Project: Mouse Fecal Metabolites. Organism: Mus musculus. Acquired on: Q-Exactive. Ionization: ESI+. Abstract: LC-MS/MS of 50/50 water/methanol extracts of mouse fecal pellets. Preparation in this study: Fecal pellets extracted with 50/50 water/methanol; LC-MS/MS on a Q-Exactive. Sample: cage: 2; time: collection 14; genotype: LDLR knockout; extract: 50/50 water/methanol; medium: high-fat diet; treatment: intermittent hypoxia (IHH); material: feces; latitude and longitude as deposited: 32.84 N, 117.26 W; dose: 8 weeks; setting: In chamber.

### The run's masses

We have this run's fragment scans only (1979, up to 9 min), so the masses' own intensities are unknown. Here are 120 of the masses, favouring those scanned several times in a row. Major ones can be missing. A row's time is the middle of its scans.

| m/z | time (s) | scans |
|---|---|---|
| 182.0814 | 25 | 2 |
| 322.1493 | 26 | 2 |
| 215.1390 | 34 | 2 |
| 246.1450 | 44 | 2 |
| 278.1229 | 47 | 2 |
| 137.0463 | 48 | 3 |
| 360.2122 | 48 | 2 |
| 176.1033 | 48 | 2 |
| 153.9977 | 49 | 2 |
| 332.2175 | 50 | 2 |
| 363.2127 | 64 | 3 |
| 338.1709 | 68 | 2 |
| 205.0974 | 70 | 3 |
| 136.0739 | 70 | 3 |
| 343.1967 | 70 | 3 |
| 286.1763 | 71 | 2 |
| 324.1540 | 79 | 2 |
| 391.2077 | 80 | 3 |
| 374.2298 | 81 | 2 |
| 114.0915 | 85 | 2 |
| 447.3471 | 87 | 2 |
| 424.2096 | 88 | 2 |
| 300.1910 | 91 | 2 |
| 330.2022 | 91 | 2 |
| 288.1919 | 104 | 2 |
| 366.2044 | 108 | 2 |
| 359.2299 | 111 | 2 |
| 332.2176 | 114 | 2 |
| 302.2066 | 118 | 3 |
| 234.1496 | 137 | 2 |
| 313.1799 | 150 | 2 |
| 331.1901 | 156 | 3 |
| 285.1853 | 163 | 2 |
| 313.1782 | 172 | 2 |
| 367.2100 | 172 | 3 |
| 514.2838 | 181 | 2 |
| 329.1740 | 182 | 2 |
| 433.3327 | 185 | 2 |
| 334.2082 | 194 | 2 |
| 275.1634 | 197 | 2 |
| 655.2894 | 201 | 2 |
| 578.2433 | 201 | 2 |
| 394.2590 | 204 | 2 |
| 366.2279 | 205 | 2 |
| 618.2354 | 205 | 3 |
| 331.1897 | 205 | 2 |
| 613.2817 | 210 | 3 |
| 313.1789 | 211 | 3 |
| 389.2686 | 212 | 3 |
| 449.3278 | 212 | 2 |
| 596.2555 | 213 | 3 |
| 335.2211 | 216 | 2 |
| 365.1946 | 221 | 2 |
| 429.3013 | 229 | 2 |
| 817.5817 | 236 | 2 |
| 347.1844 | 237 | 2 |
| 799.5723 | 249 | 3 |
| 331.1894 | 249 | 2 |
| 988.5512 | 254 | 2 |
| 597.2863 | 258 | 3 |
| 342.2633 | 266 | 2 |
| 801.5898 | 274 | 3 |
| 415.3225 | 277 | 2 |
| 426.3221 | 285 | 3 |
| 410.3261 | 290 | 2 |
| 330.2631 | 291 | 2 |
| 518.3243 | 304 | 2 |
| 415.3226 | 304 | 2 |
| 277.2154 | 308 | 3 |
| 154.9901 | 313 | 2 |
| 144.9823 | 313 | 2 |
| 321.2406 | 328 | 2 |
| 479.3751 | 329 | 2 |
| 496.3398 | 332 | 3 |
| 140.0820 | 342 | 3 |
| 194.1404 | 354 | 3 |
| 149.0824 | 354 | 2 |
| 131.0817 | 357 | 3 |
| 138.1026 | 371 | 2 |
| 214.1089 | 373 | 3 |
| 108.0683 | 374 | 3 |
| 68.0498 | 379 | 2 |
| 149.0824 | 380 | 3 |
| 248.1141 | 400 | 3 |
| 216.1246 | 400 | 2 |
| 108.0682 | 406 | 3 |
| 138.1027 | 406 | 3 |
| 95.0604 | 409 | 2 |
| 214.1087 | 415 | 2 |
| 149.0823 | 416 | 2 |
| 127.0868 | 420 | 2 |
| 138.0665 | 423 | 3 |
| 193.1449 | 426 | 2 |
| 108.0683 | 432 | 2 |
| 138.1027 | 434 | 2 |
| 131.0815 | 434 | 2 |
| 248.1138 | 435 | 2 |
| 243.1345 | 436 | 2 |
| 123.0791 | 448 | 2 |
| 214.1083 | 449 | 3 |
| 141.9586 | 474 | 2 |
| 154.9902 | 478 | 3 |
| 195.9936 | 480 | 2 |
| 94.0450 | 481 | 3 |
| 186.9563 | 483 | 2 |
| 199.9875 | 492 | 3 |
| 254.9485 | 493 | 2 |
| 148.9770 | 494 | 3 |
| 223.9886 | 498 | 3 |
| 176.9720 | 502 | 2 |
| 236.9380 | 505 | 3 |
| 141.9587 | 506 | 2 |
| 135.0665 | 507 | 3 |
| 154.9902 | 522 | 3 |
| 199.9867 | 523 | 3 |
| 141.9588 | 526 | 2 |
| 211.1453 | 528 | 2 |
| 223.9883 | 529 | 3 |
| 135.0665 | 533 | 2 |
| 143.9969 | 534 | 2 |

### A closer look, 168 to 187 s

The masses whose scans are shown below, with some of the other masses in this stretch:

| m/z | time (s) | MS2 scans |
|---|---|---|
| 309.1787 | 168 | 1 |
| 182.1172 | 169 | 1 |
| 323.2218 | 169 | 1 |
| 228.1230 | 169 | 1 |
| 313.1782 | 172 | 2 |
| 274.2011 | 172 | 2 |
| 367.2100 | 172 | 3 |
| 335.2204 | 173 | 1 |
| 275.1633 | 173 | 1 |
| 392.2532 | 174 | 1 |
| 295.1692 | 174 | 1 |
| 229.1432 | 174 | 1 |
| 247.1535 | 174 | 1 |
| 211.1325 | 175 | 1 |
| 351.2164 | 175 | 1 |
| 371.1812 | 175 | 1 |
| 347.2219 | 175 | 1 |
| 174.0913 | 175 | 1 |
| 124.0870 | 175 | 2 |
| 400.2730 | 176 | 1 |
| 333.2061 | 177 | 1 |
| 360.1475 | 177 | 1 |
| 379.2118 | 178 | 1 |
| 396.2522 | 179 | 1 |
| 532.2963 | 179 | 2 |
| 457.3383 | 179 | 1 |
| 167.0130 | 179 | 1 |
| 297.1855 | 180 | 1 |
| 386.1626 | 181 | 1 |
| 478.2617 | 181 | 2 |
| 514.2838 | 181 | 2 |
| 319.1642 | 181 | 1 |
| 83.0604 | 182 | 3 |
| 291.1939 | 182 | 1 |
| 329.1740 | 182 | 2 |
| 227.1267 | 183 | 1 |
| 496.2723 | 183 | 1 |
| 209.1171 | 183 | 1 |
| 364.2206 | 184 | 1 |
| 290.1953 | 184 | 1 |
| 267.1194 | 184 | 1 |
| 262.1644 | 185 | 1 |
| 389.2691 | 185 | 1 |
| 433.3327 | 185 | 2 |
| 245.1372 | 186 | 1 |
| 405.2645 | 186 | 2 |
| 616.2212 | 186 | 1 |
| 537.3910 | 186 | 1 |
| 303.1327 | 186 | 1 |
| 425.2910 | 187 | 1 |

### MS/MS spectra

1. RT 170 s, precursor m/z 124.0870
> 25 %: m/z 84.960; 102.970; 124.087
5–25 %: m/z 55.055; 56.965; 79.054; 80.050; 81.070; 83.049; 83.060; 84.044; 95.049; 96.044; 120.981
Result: Best ion formula, uncertain: C6H10N3+.

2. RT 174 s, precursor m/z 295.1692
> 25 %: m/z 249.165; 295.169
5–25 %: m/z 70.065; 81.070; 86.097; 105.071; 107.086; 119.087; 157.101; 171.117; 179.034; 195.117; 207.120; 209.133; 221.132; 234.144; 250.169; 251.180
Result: Neutral losses: CO2 to 251.180, CH2O2 to 249.165. Low-mass fragments fit 171.117 C13H15+, 157.101 C12H13+, 107.086 C8H11+, 105.071 C8H9+, 86.097 C5H12N+, 81.070 C6H9+, 70.065 C4H8N+. Possible markers: 86.097 (leucine or isoleucine immonium).

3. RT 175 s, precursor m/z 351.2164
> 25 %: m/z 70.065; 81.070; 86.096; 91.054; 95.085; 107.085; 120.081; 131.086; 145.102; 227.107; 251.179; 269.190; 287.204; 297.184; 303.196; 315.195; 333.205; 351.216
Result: Neutral losses: H2O to 333.205, 2 H2O to 315.195, 3 H2O to 297.184. Low-mass fragments fit 145.102 C11H13+, 131.086 C10H11+, 120.081 C8H10N+, 107.085 C8H11+, 95.085 C7H11+, 91.054 C7H7+, 86.096 C5H12N+, 81.070 C6H9+, 70.065 C4H8N+. Possible markers: 120.081 (phenylalanine immonium), 91.054 (benzyl or tropylium), 86.096 (leucine or isoleucine immonium).

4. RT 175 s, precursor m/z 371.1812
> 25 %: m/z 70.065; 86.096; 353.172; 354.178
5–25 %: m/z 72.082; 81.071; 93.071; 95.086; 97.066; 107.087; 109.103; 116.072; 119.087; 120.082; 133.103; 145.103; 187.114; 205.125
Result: Neutral losses: H2O to 353.172. Low-mass fragments fit 120.082 C8H10N+, 116.072 C5H10NO2+, 109.103 C8H13+, 107.087 C8H11+, 97.066 C6H9O+, 95.086 C7H11+, 93.071 C7H9+, 86.096 C5H12N+, 81.071 C6H9+, 72.082 C4H10N+, 70.065 C4H8N+. Possible markers: 120.082 (phenylalanine immonium), 86.096 (leucine or isoleucine immonium), 70.065 (proline immonium).

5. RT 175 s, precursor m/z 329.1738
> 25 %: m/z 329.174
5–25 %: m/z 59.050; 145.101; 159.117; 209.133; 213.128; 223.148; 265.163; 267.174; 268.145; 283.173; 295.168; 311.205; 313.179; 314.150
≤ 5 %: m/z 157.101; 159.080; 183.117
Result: Best ion formula, uncertain: C20H25O4+. A better scan would help confirm this. (p = 0.70).
Assigned peaks: 59.050 = C3H7O+; 145.101 = C11H13+; 157.101 = C12H13+; 159.080 = C11H11O+; 159.117 = C12H15+; 183.117 = C14H15+; 209.133 = C16H17+; 213.128 = C15H17O+; 223.148 = C17H19+; 267.174 = C19H23O+ loss of CH2O3; 329.174 = precursor
Ranked candidates for C20H24O4 [M+H]+: 19% Crocetin, CC(C=CC=C(C)C(=O)O)=CC=CC=C(C)C=CC=C(C)C(=O)O; 81% something else

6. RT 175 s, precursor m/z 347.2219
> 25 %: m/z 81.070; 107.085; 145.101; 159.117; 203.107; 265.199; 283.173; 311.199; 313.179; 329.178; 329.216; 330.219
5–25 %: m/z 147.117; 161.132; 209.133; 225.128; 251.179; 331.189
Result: Ion C21H31O4+, likely [M+H]+ of C21H30O4; structure open. (p = 0.82).
Assigned peaks: 81.070 = C6H9+; 107.085 = C8H11+; 145.101 = C11H13+; 147.117 = C11H15+; 159.117 = C12H15+; 161.132 = C12H17+; 203.107 = C13H15O2+; 251.179 = C19H23+; 311.199 = C21H27O2+ loss of 2 H2O; 313.179 = C20H25O3+; 331.189 = C20H27O4+ loss of CH4

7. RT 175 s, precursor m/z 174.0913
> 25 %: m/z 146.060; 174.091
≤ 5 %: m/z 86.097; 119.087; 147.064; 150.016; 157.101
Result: Ion C11H12NO+, likely [M+H]+ of C11H11NO; structure open. (p = 0.85).
Assigned peaks: 119.087 = C9H11+ loss of C2HNO; 146.060 = C9H8NO+ loss of C2H4; 174.091 = precursor

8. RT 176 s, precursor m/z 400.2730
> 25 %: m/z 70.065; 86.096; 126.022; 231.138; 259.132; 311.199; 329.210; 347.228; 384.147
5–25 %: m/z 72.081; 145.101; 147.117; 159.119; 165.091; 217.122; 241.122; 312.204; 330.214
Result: Low-mass fragments fit 147.117 C11H15+, 145.101 C11H13+, 86.096 C5H12N+, 72.081 C4H10N+, 70.065 C4H8N+. Possible markers: 86.096 (leucine or isoleucine immonium), 70.065 (proline immonium).

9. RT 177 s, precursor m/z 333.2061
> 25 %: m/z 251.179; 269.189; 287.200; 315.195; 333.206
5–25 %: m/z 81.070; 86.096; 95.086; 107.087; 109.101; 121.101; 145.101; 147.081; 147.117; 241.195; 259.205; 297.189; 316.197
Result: Neutral losses: H2O to 315.195, CH2O2 to 287.200, CH2O2 + H2O to 269.189, C2H2O3 to 259.205. Low-mass fragments fit 147.117 C11H15+, 145.101 C11H13+, 121.101 C9H13+, 109.101 C8H13+, 107.087 C8H11+, 95.086 C7H11+, 86.096 C5H12N+, 81.070 C6H9+. Possible markers: 86.096 (leucine or isoleucine immonium).

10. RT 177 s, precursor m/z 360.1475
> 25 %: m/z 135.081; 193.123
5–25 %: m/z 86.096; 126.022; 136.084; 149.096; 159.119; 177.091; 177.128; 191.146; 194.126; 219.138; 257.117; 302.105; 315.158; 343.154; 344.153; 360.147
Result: Ion C16H26NO6S+, likely [M+H]+ of C16H25NO6S; structure open. A better scan would help confirm this. (p = 0.84).
Assigned peaks: 86.096 = C5H12N+; 126.022 = C2H8NO3S+; 135.081 = C9H11O+; 149.096 = C10H13O+; 159.119 = C9H19S+; 177.091 = C11H13O2+; 177.128 = C12H17O+; 191.146 = C10H23OS+; 193.123 = C12H17O2+; 219.138 = C14H19O2+; 257.117 = C16H17O3+; 302.105 = C13H20NO5S+ loss of C3H6O; 360.147 = precursor
Ranked candidates for C16H25NO6S [M+H]+: 16% COc1cc(CCCCCCC(=O)NCCS(=O)(=O)O)ccc1O (in silico); 84% something else

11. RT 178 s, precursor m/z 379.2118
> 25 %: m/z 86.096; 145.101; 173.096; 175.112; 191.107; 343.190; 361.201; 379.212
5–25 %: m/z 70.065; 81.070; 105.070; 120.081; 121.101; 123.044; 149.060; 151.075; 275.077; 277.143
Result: Neutral losses: H2O to 361.201, 2 H2O to 343.190. Low-mass fragments fit 145.101 C11H13+, 121.101 C9H13+, 120.081 C8H10N+, 105.070 C8H9+, 86.096 C5H12N+, 81.070 C6H9+, 70.065 C4H8N+. Possible markers: 120.081 (phenylalanine immonium), 86.096 (leucine or isoleucine immonium), 70.065 (proline immonium). Formula candidates: C22H27N4O2+ 0.36.

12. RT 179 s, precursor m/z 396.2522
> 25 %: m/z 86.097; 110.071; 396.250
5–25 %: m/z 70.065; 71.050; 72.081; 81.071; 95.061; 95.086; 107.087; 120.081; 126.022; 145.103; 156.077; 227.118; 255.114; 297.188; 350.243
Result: Ion C20H34N3O5+, likely [M+H]+ of C20H33N3O5; structure open. A better scan would help confirm this. (p = 0.80).
Assigned peaks: 70.065 = C4H8N+; 71.050 = C4H7O+; 72.081 = C4H10N+; 81.071 = C6H9+; 86.097 = C5H12N+; 95.061 = C5H7N2+; 95.086 = C7H11+; 107.087 = C8H11+; 110.071 = C5H8N3+; 120.081 = C8H10N+; 156.077 = C6H10N3O2+; 350.243 = C19H32N3O3+ loss of CH2O2; 396.250 = precursor
Ranked candidates for C20H33N3O5 [M+H]+: 11% O=C(O)CCCCCCCCCCCCC(=O)NC(Cc1cnc[nH]1)C(=O)O (in silico); 89% something else

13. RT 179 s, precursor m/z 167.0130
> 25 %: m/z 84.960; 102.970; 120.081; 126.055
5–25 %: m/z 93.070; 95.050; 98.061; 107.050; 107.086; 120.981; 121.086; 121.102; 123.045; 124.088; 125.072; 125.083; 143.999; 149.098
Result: Reads as calcium adduct ion (CaC5H7N2O2+). A better scan would help confirm this. (p = 0.84)

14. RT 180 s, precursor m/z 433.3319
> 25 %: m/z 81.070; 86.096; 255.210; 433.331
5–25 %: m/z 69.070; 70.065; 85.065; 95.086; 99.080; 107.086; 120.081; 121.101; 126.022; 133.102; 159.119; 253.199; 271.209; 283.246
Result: Low-mass fragments fit 133.102 C10H13+, 121.101 C9H13+, 120.081 C8H10N+, 107.086 C8H11+, 95.086 C7H11+, 86.096 C5H12N+, 81.070 C6H9+, 70.065 C4H8N+, 69.070 C5H9+. Possible markers: 120.081 (phenylalanine immonium), 86.096 (leucine or isoleucine immonium), 70.065 (proline immonium).

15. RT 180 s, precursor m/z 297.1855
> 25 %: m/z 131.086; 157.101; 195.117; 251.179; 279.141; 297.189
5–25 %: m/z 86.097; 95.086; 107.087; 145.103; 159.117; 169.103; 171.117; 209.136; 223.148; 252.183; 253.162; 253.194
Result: Neutral losses: CO2 to 253.194, CH2O2 to 251.179. Low-mass fragments fit 171.117 C13H15+, 159.117 C12H15+, 157.101 C12H13+, 131.086 C10H11+, 107.087 C8H11+, 95.086 C7H11+, 86.097 C5H12N+.

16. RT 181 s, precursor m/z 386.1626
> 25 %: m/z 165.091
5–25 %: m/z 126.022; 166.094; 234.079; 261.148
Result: [M+H]+ of C18H27NO6S; best candidate, uncertain: alpha-CEHC taurine, Cc1c(C)c2c(c(C)c1O)CCC(C)(CCC(=O)NCCS(=O)(=O)O)O2. (p = 0.68). Class: Benzopyrans.
Assigned peaks: 126.022 = C2H8NO3S+; 165.091 = C10H13O2+; 234.079 = C9H16NO4S+; 261.148 = C16H21O3+
Ranked candidates for C18H27NO6S [M+H]+: 68% alpha-CEHC taurine, Cc1c(C)c2c(c(C)c1O)CCC(C)(CCC(=O)NCCS(=O)(=O)O)O2; 32% something else

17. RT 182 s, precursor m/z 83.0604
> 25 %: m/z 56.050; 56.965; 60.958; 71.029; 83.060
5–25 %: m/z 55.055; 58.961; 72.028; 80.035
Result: Ion formula C4H7N2+; adduct and structure open. A better scan would help confirm this.

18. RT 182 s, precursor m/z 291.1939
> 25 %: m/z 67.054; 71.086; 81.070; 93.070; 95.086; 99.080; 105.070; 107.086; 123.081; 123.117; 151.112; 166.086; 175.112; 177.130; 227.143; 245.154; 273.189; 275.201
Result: Neutral losses: C2H6O to 245.154. Low-mass fragments fit 123.117 C9H15+, 107.086 C8H11+, 105.070 C8H9+, 95.086 C7H11+, 93.070 C7H9+, 81.070 C6H9+, 71.086 C5H11+, 67.054 C5H7+.

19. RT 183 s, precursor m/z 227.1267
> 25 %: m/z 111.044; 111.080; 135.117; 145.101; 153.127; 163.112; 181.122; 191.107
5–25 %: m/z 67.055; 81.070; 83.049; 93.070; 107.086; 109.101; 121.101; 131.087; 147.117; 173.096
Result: Neutral losses: 2 H2O to 191.107, CH2O2 to 181.122, CH2O2 + H2O to 163.112, C2H2O3 to 153.127. Low-mass fragments fit 147.117 C11H15+, 135.117 C10H15+, 121.101 C9H13+, 109.101 C8H13+, 107.086 C8H11+, 93.070 C7H9+, 81.070 C6H9+, 67.055 C5H7+.

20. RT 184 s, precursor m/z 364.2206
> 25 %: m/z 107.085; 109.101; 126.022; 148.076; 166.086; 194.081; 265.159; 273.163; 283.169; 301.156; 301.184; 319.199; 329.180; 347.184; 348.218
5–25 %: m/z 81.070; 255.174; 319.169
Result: Reads as calcium adduct ion (CaC16H38NO3S+). (p = 0.51)

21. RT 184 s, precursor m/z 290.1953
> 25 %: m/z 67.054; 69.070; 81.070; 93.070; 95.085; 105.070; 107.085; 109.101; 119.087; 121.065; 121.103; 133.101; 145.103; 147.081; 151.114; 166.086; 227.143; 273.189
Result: Best ion formula, uncertain: C14H28NO5+. A better scan would help confirm this. Much of the strong signal is not assigned to this ion.

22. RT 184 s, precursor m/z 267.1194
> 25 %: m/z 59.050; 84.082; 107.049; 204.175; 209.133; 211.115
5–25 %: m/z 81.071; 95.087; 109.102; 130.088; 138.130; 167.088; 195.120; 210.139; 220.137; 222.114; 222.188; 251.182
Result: Low-mass fragments fit 109.102 C8H13+, 95.087 C7H11+, 81.071 C6H9+, 59.050 C3H7O+.

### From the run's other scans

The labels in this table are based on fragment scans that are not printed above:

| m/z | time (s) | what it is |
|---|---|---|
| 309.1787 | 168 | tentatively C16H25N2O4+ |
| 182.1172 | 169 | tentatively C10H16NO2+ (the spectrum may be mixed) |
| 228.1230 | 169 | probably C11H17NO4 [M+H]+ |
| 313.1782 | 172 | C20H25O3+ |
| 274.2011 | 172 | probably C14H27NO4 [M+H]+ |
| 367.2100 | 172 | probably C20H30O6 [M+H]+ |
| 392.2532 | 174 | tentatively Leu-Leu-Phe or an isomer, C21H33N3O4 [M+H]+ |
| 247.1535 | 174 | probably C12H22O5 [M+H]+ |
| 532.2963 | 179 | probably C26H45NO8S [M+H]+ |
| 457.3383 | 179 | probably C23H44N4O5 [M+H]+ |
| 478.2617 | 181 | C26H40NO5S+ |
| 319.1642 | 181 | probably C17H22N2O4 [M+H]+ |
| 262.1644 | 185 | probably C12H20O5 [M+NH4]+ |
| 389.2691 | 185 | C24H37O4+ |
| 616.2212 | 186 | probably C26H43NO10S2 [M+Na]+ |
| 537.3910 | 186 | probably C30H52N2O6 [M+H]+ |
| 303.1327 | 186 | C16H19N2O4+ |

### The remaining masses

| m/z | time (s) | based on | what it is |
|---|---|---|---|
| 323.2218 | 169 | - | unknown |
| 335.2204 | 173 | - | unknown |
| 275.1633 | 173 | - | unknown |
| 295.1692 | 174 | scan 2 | unknown |
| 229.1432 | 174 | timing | probably [M+H-H2O]+ of the molecule that gives 247.1535 (C12H22O5) |
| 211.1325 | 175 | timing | probably [M+H-2H2O]+ of the molecule that gives 247.1535 (C12H22O5) |
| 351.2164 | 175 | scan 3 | unknown |
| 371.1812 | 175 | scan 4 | unknown |
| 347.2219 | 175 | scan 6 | probably C21H30O4 [M+H]+ |
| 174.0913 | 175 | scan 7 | probably C11H11NO [M+H]+ |
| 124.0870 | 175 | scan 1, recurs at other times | tentatively C6H10N3+ (perhaps background, or a peak's tail) |
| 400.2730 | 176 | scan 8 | unknown |
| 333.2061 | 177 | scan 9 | unknown |
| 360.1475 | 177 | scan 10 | probably C16H25NO6S [M+H]+ |
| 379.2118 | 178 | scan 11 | unknown |
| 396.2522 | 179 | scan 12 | probably C20H33N3O5 [M+H]+ |
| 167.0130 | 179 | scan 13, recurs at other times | probably a calcium adduct ion (perhaps background, or a peak's tail) |
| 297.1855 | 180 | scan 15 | unknown |
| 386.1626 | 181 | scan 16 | tentatively alpha-CEHC taurine, C18H27NO6S [M+H]+ |
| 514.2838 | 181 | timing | probably [M+H-H2O]+ of the molecule that gives 532.2963 (C26H45NO8S) |
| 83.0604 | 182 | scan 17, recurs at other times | probably C4H7N2+ (perhaps background, or a peak's tail) |
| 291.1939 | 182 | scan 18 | unknown |
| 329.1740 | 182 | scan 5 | tentatively C20H25O4+ |
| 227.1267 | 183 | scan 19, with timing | probably [M+H-H2O]+ of the molecule that gives 262.1644 (C12H20O5) |
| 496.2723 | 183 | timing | probably [M+H-2H2O]+ of the molecule that gives 532.2963 (C26H45NO8S) |
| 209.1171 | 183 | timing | probably [M+H-2H2O]+ of the molecule that gives 262.1644 (C12H20O5) |
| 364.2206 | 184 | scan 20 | probably a calcium adduct ion |
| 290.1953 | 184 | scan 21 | tentatively C14H28NO5+ (the spectrum may be mixed) |
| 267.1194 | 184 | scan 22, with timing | probably [M+Na]+ of the molecule that gives 262.1644 (C12H20O5) |
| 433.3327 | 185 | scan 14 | unknown |
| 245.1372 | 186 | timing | probably [M+H]+ of the molecule that gives 262.1644 (C12H20O5) |
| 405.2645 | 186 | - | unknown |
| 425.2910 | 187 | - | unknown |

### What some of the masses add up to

- At 174 s, 3 masses probably come from one molecule, C12H22O5: 247.1535 [M+H]+, 229.1432 [M+H-H2O]+ and 211.1325 [M+H-2H2O]+.
- At 179 s, 3 masses probably come from one molecule, C26H45NO8S: 532.2963 [M+H]+, 514.2838 [M+H-H2O]+ and 496.2723 [M+H-2H2O]+.
- At 185 s, 5 masses probably come from one molecule, C12H20O5: 262.1644 [M+NH4]+, 245.1372 [M+H]+, 267.1194 [M+Na]+, 227.1267 [M+H-H2O]+ and 209.1171 [M+H-2H2O]+.